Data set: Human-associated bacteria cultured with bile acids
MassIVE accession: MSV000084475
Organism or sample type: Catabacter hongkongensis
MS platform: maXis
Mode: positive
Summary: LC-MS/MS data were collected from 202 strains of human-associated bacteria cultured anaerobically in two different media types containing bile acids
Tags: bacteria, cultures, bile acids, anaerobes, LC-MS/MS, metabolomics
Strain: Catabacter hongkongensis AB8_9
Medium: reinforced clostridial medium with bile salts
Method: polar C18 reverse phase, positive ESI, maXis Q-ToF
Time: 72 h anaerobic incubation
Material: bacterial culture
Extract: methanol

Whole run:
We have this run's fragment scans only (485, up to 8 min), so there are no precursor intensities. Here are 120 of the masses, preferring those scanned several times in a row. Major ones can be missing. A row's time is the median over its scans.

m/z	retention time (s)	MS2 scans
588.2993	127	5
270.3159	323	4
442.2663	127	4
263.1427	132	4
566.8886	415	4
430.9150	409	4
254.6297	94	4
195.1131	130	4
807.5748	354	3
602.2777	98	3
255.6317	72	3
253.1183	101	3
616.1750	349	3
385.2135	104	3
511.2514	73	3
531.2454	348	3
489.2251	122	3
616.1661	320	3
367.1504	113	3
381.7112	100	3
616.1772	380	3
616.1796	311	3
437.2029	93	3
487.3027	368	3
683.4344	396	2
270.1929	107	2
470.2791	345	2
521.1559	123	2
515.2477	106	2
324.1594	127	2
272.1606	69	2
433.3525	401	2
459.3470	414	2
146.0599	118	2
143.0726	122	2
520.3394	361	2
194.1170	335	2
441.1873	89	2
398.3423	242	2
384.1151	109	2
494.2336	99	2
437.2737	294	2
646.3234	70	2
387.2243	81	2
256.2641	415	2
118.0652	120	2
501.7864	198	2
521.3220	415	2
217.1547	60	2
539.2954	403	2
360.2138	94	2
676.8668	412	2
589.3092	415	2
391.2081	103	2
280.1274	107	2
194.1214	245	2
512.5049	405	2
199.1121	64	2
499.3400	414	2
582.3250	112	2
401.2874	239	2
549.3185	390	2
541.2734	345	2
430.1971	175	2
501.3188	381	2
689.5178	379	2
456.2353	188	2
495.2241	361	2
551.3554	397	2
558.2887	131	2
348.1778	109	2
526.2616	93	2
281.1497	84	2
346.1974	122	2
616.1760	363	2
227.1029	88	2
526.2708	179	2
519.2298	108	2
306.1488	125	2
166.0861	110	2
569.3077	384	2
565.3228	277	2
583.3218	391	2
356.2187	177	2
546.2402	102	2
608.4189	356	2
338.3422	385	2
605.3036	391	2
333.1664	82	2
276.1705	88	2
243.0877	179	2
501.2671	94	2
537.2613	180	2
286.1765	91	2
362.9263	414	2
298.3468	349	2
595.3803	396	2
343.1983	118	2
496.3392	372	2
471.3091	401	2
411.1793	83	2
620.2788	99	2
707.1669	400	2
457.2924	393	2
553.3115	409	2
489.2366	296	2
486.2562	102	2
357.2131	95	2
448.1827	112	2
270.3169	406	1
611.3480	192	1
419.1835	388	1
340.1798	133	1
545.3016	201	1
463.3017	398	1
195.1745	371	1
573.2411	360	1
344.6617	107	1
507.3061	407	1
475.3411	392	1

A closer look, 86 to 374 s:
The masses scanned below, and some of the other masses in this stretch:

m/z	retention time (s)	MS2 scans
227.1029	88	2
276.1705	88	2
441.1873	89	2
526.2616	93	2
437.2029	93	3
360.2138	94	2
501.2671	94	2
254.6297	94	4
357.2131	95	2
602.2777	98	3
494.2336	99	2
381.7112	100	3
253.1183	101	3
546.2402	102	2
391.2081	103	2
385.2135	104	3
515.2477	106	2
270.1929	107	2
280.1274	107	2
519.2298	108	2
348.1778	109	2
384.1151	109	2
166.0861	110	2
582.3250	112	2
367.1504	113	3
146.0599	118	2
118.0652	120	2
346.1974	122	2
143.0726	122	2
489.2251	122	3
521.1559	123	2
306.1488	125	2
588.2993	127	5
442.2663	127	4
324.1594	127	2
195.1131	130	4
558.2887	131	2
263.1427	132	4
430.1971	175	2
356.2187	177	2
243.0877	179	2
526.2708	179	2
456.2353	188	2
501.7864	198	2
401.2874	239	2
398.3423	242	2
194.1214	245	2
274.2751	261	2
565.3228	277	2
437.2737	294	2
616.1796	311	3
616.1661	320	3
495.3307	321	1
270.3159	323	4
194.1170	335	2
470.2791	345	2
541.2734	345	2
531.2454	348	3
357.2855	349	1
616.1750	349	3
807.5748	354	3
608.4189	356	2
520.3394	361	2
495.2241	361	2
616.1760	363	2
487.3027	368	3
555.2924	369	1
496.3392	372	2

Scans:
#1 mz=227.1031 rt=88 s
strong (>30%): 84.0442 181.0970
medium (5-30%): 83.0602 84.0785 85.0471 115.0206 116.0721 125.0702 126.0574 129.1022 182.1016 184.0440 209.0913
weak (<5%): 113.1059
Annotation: Ion C10H15N2O4+, likely [M+H]+ of C10H14N2O4; structure open.
Candidates for C10H14N2O4 [M+H]+, with the chance of each: 0.29 Cyclo(Pro-Glu), O=C(O)CCC1NC(=O)C2CCCN2C1=O; 0.05 PyroGlu-Pro, O=C1CCC(C(=O)N2CCCC2C(=O)O)N1; 0.66 something else
Assigned peaks: m/z 83.0602 C4H7N2+; m/z 84.0442 C4H6NO+; m/z 125.0702 C6H9N2O+; m/z 129.1022 C6H13N2O+ (loss of C4H2O3); m/z 181.0970 C9H13N2O2+ (loss of CH2O2); m/z 209.0913 C10H13N2O3+ (loss of H2O)

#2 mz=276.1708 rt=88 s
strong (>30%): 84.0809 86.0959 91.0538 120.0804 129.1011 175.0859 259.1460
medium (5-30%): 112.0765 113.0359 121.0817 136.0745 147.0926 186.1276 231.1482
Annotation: Composition C15H22N3O2+; not identified further. Likely class: Carboxylic acids and derivatives.
Candidates for C15H21N3O2 [M+H]+, with the chance of each: 0.41 3-(4-aminobutyl)-6-benzylpiperazine-2,5-dione, NCCCCC1NC(=O)C(Cc2ccccc2)NC1=O; 0.59 something else
Assigned peaks: m/z 84.0809 C5H10N+; m/z 86.0959 C5H12N+; m/z 91.0538 C7H7+; m/z 112.0765 C6H10NO+; m/z 120.0804 C8H10N+; m/z 147.0926 C9H11N2+; m/z 175.0859 C10H11N2O+; m/z 186.1276 C13H16N+ (loss of C2H6N2O2); m/z 231.1482 C14H19N2O+ (loss of CH3NO)

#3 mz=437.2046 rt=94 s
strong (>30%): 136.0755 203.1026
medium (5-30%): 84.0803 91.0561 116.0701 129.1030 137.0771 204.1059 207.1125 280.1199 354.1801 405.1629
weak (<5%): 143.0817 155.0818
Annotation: Ion C20H29N4O7+, likely [M+H]+ of C20H28N4O7; structure open.
Assigned peaks: m/z 84.0803 C5H10N+; m/z 116.0701 C5H10NO2+; m/z 129.1030 C6H13N2O+; m/z 136.0755 C8H10NO+; m/z 143.0817 C6H11N2O2+; m/z 155.0818 C7H11N2O2+; m/z 203.1026 C8H15N2O4+; m/z 207.1125 C11H15N2O2+; m/z 280.1199 C17H16N2O2+•

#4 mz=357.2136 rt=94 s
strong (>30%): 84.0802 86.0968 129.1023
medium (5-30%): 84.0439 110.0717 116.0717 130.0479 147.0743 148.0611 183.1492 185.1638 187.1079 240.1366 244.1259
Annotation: Ion C16H29N4O5+, likely [M+H]+ of C16H28N4O5; structure open.
Candidates for C16H28N4O5 [M+H]+, with the chance of each: 0.18 Leu-Pro-Gln, CC(C)CC(N)C(=O)N1CCCC1C(=O)NC(CCC(N)=O)C(=O)O; 0.15 Ile-Pro-Gln, CCC(C)C(N)C(=O)N1CCCC1C(=O)NC(CCC(N)=O)C(=O)O; 0.67 something else
Assigned peaks: m/z 84.0439 C4H6NO+; m/z 84.0802 C5H10N+; m/z 86.0968 C5H12N+; m/z 110.0717 C5H8N3+; m/z 129.1023 C6H13N2O+; m/z 148.0611 C5H10NO4+; m/z 183.1492 C10H19N2O+; m/z 185.1638 C10H21N2O+; m/z 187.1079 C8H15N2O3+

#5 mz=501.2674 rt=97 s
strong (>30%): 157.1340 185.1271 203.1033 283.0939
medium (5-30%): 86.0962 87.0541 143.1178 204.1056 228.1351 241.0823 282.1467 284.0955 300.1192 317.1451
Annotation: Ion C21H37N6O8+, likely [M+H]+ of C21H36N6O8; structure open. Likely class: Polypeptides.
Candidates for C21H36N6O8 [M+H]+, with the chance of each: 0.07 CC(C)CC(NC(=O)C(C)N)C(=O)NC(CC(N)=O)C(=O)N1CCCC1C(=O)NC(CO)C(=O)O (in silico); 0.04 CCC(C)C(NC(=O)C(C)N)C(=O)NC(CC(N)=O)C(=O)N1CCCC1C(=O)NC(CO)C(=O)O (in silico); 0.89 something else
Assigned peaks: m/z 86.0962 C5H12N+; m/z 143.1178 C7H15N2O+; m/z 157.1340 C8H17N2O+; m/z 228.1351 C10H18N3O3+; m/z 282.1467 C15H22O5+•; m/z 283.0939 C12H15N2O6+; m/z 300.1192 C12H18N3O6+; m/z 317.1451 C12H21N4O6+

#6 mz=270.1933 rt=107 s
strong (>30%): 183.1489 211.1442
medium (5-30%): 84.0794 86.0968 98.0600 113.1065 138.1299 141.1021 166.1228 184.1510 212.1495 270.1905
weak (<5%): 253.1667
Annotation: Ion C12H24N5O2+, likely [M+H]+ of C12H23N5O2; structure open. Likely class: Carboxylic acids and derivatives.
Candidates for C12H23N5O2 [M+H]+, with the chance of each: 0.44 cyclo(L-Leu-Arg), CC(C)CC1NC(=O)C(CCCNC(=N)N)NC1=O; 0.07 CCC(C)C1NC(=O)C(CCCNC(=N)N)NC1=O (in silico); 0.49 something else
Assigned peaks: m/z 86.0968 C5H12N+; m/z 98.0600 C5H8NO+; m/z 113.1065 C6H13N2+; m/z 141.1021 C7H13N2O+; m/z 166.1228 C10H16NO+; m/z 183.1489 C10H19N2O+ (loss of C2H5N3O); m/z 211.1442 C11H19N2O2+ (loss of CH5N3); m/z 253.1667 C12H21N4O2+ (loss of NH3); m/z 270.1905 C12H24N5O2+ (precursor)

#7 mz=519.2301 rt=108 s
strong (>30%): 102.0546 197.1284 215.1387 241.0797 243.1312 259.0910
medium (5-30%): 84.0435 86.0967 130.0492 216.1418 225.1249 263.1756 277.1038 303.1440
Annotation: Ion C21H35N4O11+, likely [M+H]+ of C21H34N4O11; structure open. Likely class: Polypeptides.
Candidates for C21H34N4O11 [M+H]+, with the chance of each: 0.15 CC(C)CC(NC(=O)C(N)CCC(=O)O)C(=O)NC(CCC(=O)O)C(=O)NC(CCC(=O)O)C(=O)O (in silico); 0.85 something else
Assigned peaks: m/z 84.0435 C4H6NO+; m/z 86.0967 C5H12N+; m/z 102.0546 C4H8NO2+; m/z 130.0492 C5H8NO3+; m/z 197.1284 C10H17N2O2+; m/z 215.1387 C10H19N2O3+; m/z 225.1249 C14H15N3+•; m/z 243.1312 C6H19N4O6+; m/z 259.0910 C10H15N2O6+; m/z 263.1756 C15H23N2O2+; m/z 277.1038 C10H17N2O7+; m/z 303.1440 C14H23O7+

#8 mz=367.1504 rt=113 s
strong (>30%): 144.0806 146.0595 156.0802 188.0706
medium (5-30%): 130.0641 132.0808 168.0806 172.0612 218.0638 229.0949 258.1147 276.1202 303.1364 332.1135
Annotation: Tentative: 1-beta-D-Glucopyranosyl-L-tryptophan (C17H22N2O7, [M+H]+), NC(Cc1cn(C2OC(CO)C(O)C(O)C2O)c2ccccc12)C(=O)O, or a close isomer. Class: Nucleosides, nucleotides, and analogues / Nucleoside and nucleotide analogues.
Assigned peaks: m/z 132.0808 C9H10N+; m/z 144.0806 C10H10N+; m/z 146.0595 C9H8NO+; m/z 156.0802 C11H10N+; m/z 168.0806 C12H10N+; m/z 172.0612 C7H10NO4+; m/z 188.0706 C11H10NO2+; m/z 229.0949 C10H15NO5+•; m/z 332.1135 C17H18NO6+ (loss of H2O + NH3)

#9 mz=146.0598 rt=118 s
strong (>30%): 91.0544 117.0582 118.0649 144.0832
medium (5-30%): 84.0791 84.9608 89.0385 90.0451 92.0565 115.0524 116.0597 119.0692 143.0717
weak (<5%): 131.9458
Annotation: Composition C9H8NO+; not identified further. Likely class: Indoles and derivatives.
Assigned peaks: m/z 89.0385 C7H5+ (loss of C2H3NO); m/z 91.0544 C7H7+ (loss of C2HNO); m/z 117.0582 C8H7N+•; m/z 118.0649 C8H8N+ (loss of CO)

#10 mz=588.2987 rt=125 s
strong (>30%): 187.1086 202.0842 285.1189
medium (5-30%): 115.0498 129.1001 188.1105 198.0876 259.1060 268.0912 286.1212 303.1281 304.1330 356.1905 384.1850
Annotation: Ion C24H42N7O10+, likely [M+H]+ of C24H41N7O10; structure open. Likely class: Carboxylic acids and derivatives.
Assigned peaks: m/z 115.0498 C4H7N2O2+; m/z 187.1086 C8H15N2O3+; m/z 198.0876 C8H12N3O3+; m/z 202.0842 C8H8N7+

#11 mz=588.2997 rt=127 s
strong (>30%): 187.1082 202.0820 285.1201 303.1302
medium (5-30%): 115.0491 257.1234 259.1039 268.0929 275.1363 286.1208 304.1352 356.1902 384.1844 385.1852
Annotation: Ion C24H42N7O10+, likely [M+H]+ of C24H41N7O10; structure open. Likely class: Carboxylic acids and derivatives.
Assigned peaks: m/z 187.1082 C8H15N2O3+; m/z 202.0820 C7H12N3O4+; m/z 259.1039 C9H15N4O5+; m/z 285.1201 C11H17N4O5+

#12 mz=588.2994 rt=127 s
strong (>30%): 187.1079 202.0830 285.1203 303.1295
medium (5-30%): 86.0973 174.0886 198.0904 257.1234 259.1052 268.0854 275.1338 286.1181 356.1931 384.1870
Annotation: Ion C24H42N7O10+, likely [M+H]+ of C24H41N7O10; structure open.
Assigned peaks: m/z 86.0973 C5H12N+; m/z 187.1079 C8H15N2O3+; m/z 198.0904 C13H12NO+; m/z 268.0854 C18H10N3+; m/z 285.1203 C11H17N4O5+; m/z 286.1181 C15H16N3O3+

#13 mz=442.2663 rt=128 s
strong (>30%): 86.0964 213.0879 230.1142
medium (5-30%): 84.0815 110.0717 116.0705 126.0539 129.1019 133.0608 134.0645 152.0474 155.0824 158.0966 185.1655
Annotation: Ion C20H36N5O6+, likely [M+H]+ of C20H35N5O6; structure open.
Candidates for C20H35N5O6 [M+H]+, with the chance of each: 0.09 CC(C)CC(N)C(=O)NC(C(=O)N1CCCC1C(=O)NC(CC(N)=O)C(=O)O)C(C)C (in silico); 0.06 CCC(C)C(N)C(=O)NC(C(=O)N1CCCC1C(=O)NC(CC(N)=O)C(=O)O)C(C)C (in silico); 0.85 something else
Assigned peaks: m/z 84.0815 C5H10N+; m/z 86.0964 C5H12N+; m/z 110.0717 C5H8N3+; m/z 116.0705 C5H10NO2+; m/z 129.1019 C6H13N2O+; m/z 133.0608 C4H9N2O3+; m/z 155.0824 C7H11N2O2+; m/z 158.0966 C11H12N+; m/z 185.1655 C10H21N2O+; m/z 213.0879 C9H13N2O4+; m/z 230.1142 C9H16N3O4+

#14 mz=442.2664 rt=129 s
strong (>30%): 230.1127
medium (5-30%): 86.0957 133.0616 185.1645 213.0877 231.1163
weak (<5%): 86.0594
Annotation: Ion C20H36N5O6+, likely [M+H]+ of C20H35N5O6; structure open.
Candidates for C20H35N5O6 [M+H]+, with the chance of each: 0.09 CC(C)CC(N)C(=O)NC(C(=O)N1CCCC1C(=O)NC(CC(N)=O)C(=O)O)C(C)C (in silico); 0.06 CCC(C)C(N)C(=O)NC(C(=O)N1CCCC1C(=O)NC(CC(N)=O)C(=O)O)C(C)C (in silico); 0.85 something else
Assigned peaks: m/z 86.0594 C4H8NO+; m/z 86.0957 C5H12N+; m/z 133.0616 C4H9N2O3+; m/z 185.1645 C10H21N2O+; m/z 213.0877 C9H13N2O4+; m/z 230.1127 C9H16N3O4+

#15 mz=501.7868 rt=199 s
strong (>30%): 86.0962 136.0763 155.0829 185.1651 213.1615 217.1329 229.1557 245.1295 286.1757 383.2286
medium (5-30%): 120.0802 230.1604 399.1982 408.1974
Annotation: By mass alone: 136.0763 C8H10NO+, 120.0802 C8H10N+, 86.0962 C5H12N+.

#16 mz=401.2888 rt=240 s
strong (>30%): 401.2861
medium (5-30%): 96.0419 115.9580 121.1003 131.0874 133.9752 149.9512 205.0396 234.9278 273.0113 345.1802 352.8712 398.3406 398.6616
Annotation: By mass alone: 121.1003 C9H13+.

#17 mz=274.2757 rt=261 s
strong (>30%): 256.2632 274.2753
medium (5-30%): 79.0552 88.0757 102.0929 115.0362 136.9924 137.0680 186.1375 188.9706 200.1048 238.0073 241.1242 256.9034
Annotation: Composition C16H36NO2+; not identified further. This scan alone may not settle the call.

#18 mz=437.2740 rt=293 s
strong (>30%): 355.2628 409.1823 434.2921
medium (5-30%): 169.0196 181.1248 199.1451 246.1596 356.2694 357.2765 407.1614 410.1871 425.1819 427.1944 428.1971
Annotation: Tentative composition C25H41O4S+. This scan alone may not settle the call.

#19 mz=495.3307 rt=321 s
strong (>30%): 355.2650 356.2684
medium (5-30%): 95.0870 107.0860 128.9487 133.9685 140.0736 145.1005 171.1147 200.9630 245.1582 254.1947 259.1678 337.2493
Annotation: By mass alone: 145.1005 C11H13+, 107.0860 C8H11+.

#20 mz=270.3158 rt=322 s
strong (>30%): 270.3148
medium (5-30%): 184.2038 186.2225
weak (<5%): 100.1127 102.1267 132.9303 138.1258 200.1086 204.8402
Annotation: Composition C18H40N+; not identified further. This scan alone may not settle the call.
Assigned peaks: m/z 100.1127 C6H14N+; m/z 186.2225 C12H28N+ (loss of C6H12); m/z 270.3148 C18H40N+ (precursor)

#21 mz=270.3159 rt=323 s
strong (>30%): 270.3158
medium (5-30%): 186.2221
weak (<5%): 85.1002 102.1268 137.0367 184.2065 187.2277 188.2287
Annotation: Composition C18H40N+; not identified further. This scan alone may not settle the call.
Assigned peaks: m/z 85.1002 C6H13+; m/z 102.1268 C6H16N+; m/z 184.2065 C12H26N+ (loss of C6H14); m/z 186.2221 C12H28N+ (loss of C6H12); m/z 270.3158 C18H40N+ (precursor)

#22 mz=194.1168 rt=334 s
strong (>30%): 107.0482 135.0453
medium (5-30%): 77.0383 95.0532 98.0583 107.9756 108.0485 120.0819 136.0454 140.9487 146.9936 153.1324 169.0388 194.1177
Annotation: Composition C11H16NO2+; not identified further. This scan alone may not settle the call.

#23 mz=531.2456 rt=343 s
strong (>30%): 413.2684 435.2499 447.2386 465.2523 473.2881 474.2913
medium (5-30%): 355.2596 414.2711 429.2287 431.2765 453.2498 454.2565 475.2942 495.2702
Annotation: Losses from the precursor: HCl to 495.2702.

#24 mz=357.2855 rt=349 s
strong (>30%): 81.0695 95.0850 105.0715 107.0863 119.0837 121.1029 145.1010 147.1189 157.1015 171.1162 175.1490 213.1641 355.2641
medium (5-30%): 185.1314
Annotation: By mass alone: 157.1015 C12H13+, 145.1010 C11H13+, 107.0863 C8H11+, 95.0850 C7H11+, 81.0695 C6H9+.

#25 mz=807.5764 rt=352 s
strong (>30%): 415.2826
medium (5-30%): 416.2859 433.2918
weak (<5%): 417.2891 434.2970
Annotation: Composition C48H80NaO8+; not identified further. Likely class: Steroids and steroid derivatives.
Assigned peaks: m/z 433.2918 C24H42NaO5+

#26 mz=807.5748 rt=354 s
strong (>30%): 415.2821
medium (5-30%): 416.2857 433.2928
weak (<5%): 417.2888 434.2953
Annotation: Composition C48H80NaO8+; not identified further. Likely class: Steroids and steroid derivatives.

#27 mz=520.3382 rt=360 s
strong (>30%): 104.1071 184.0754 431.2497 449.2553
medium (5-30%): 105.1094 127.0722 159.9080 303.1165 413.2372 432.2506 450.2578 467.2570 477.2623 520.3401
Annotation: Ion C26H51NO7P+, likely [M+H]+ of C26H50NO7P; structure open. Likely class: Glycerophospholipids.
Assigned peaks: m/z 104.1071 C5H14NO+; m/z 184.0754 C12H10NO+; m/z 520.3401 C26H51NO7P+ (precursor)

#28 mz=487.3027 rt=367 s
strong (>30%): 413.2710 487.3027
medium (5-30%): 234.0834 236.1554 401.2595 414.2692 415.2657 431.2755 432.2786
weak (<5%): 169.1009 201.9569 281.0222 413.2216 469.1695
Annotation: Tentative composition C27H44NaO6+.
Assigned peaks: m/z 169.1009 C13H13+; m/z 413.2710 C26H37O4+; m/z 431.2755 C24H40NaO5+ (loss of C3H4O); m/z 487.3027 C27H44NaO6+ (precursor)

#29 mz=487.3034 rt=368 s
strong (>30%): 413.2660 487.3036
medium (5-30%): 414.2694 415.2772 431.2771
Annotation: Tentative composition C27H44NaO6+. This scan alone may not settle the call.
Assigned peaks: m/z 413.2660 C24H38NaO4+ (loss of C3H6O2); m/z 487.3036 C27H44NaO6+ (precursor)

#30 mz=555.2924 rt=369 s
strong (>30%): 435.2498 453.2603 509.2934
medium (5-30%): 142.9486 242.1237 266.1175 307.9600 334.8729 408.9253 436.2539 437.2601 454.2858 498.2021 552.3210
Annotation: Tentative composition C30H44NaO8+.
Assigned peaks: m/z 435.2498 C26H36NaO4+; m/z 453.2603 C26H38NaO5+

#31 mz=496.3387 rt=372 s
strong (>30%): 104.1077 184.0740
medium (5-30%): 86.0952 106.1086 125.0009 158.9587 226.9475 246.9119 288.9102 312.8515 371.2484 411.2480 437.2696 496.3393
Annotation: Composition C24H51NO7P+; not identified further.

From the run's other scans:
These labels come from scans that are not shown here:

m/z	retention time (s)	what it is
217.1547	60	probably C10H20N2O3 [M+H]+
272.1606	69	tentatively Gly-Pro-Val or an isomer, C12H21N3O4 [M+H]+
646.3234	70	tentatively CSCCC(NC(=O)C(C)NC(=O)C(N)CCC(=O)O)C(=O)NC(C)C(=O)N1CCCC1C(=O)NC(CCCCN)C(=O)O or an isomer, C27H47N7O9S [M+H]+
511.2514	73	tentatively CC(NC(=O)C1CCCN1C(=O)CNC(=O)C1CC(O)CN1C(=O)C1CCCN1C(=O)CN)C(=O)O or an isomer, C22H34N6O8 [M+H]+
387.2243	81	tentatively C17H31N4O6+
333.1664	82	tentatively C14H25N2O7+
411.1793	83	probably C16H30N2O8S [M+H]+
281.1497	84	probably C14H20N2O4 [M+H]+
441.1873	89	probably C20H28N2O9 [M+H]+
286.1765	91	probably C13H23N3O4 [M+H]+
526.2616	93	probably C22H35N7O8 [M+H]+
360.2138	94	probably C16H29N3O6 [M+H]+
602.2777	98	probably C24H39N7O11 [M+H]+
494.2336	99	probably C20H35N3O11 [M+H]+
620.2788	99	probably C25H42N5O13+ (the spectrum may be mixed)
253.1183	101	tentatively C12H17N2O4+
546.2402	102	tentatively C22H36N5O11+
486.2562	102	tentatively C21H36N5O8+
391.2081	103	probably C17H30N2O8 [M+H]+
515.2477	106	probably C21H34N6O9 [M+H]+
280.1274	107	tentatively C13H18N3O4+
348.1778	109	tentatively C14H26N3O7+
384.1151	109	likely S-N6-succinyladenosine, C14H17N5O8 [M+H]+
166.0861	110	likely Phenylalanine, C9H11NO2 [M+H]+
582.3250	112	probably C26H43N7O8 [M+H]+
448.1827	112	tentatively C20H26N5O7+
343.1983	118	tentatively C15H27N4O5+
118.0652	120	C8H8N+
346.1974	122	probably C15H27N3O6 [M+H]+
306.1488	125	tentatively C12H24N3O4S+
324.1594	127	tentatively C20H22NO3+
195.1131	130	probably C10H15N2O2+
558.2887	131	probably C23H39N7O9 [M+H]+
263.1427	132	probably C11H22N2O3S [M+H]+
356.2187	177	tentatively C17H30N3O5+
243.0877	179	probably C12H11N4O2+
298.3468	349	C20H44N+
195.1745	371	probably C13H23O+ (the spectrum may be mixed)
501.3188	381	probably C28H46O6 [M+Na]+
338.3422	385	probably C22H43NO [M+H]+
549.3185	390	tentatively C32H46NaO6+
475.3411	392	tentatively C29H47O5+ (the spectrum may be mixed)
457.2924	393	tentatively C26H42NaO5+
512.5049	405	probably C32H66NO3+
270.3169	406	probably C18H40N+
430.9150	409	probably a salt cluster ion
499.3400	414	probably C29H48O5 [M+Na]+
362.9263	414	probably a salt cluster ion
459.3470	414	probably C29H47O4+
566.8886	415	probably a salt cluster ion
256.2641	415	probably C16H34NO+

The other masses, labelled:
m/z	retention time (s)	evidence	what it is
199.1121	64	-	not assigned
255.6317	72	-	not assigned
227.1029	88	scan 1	probably C10H14N2O4 [M+H]+
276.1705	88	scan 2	C15H22N3O2+
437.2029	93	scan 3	probably C20H28N4O7 [M+H]+
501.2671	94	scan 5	probably C21H36N6O8 [M+H]+
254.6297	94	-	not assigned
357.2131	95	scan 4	probably C16H28N4O5 [M+H]+
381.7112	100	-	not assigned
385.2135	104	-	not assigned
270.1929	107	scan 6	probably C12H23N5O2 [M+H]+
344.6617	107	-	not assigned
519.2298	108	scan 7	probably C21H34N4O11 [M+H]+
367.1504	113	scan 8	tentatively 1-beta-D-Glucopyranosyl-L-tryptophan or an isomer, C17H22N2O7 [M+H]+
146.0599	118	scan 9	C9H8NO+
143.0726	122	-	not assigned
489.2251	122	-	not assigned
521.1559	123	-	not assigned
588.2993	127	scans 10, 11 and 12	probably C24H41N7O10 [M+H]+
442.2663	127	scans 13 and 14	probably C20H35N5O6 [M+H]+
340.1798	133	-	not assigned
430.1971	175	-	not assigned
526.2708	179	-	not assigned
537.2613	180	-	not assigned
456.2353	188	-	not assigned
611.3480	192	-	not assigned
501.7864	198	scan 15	not assigned
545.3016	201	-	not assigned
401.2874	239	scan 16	not assigned
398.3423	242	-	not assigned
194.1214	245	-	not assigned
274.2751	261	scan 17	probably C16H36NO2+
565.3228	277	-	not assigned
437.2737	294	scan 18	tentatively C25H41O4S+
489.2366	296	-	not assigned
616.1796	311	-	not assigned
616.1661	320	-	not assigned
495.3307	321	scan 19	not assigned
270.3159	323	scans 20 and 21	probably C18H40N+
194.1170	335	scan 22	probably C11H16NO2+
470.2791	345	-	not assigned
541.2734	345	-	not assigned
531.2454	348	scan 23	not assigned
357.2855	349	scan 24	not assigned
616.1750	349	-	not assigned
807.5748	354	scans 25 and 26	C48H80NaO8+
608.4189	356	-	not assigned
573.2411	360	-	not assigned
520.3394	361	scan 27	probably C26H50NO7P [M+H]+
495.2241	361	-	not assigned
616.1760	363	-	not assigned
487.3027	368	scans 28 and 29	tentatively C27H44NaO6+
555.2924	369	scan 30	tentatively C30H44NaO8+
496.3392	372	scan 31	probably C24H51NO7P+
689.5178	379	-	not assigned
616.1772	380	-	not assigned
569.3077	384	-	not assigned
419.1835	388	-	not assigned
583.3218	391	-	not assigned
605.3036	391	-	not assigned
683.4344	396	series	likely a PEG-type polymer or detergent, one of a series 44.026 Da apart in neutral mass
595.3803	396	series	likely a PEG-type polymer or detergent, one of a series 44.026 Da apart in neutral mass
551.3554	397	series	likely a PEG-type polymer or detergent, one of a series 44.026 Da apart in neutral mass
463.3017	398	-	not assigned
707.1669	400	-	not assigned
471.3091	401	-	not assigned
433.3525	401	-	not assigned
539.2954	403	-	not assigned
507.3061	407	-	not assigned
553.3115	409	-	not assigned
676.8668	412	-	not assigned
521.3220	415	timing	probably [M+2Na-H]+ of the molecule that gives 499.3400 (C29H48O5)
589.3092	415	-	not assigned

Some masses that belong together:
- At 414 s, 2 masses probably come from one molecule, C29H48O5: 499.3400 [M+Na]+ and 521.3220 [M+2Na-H]+.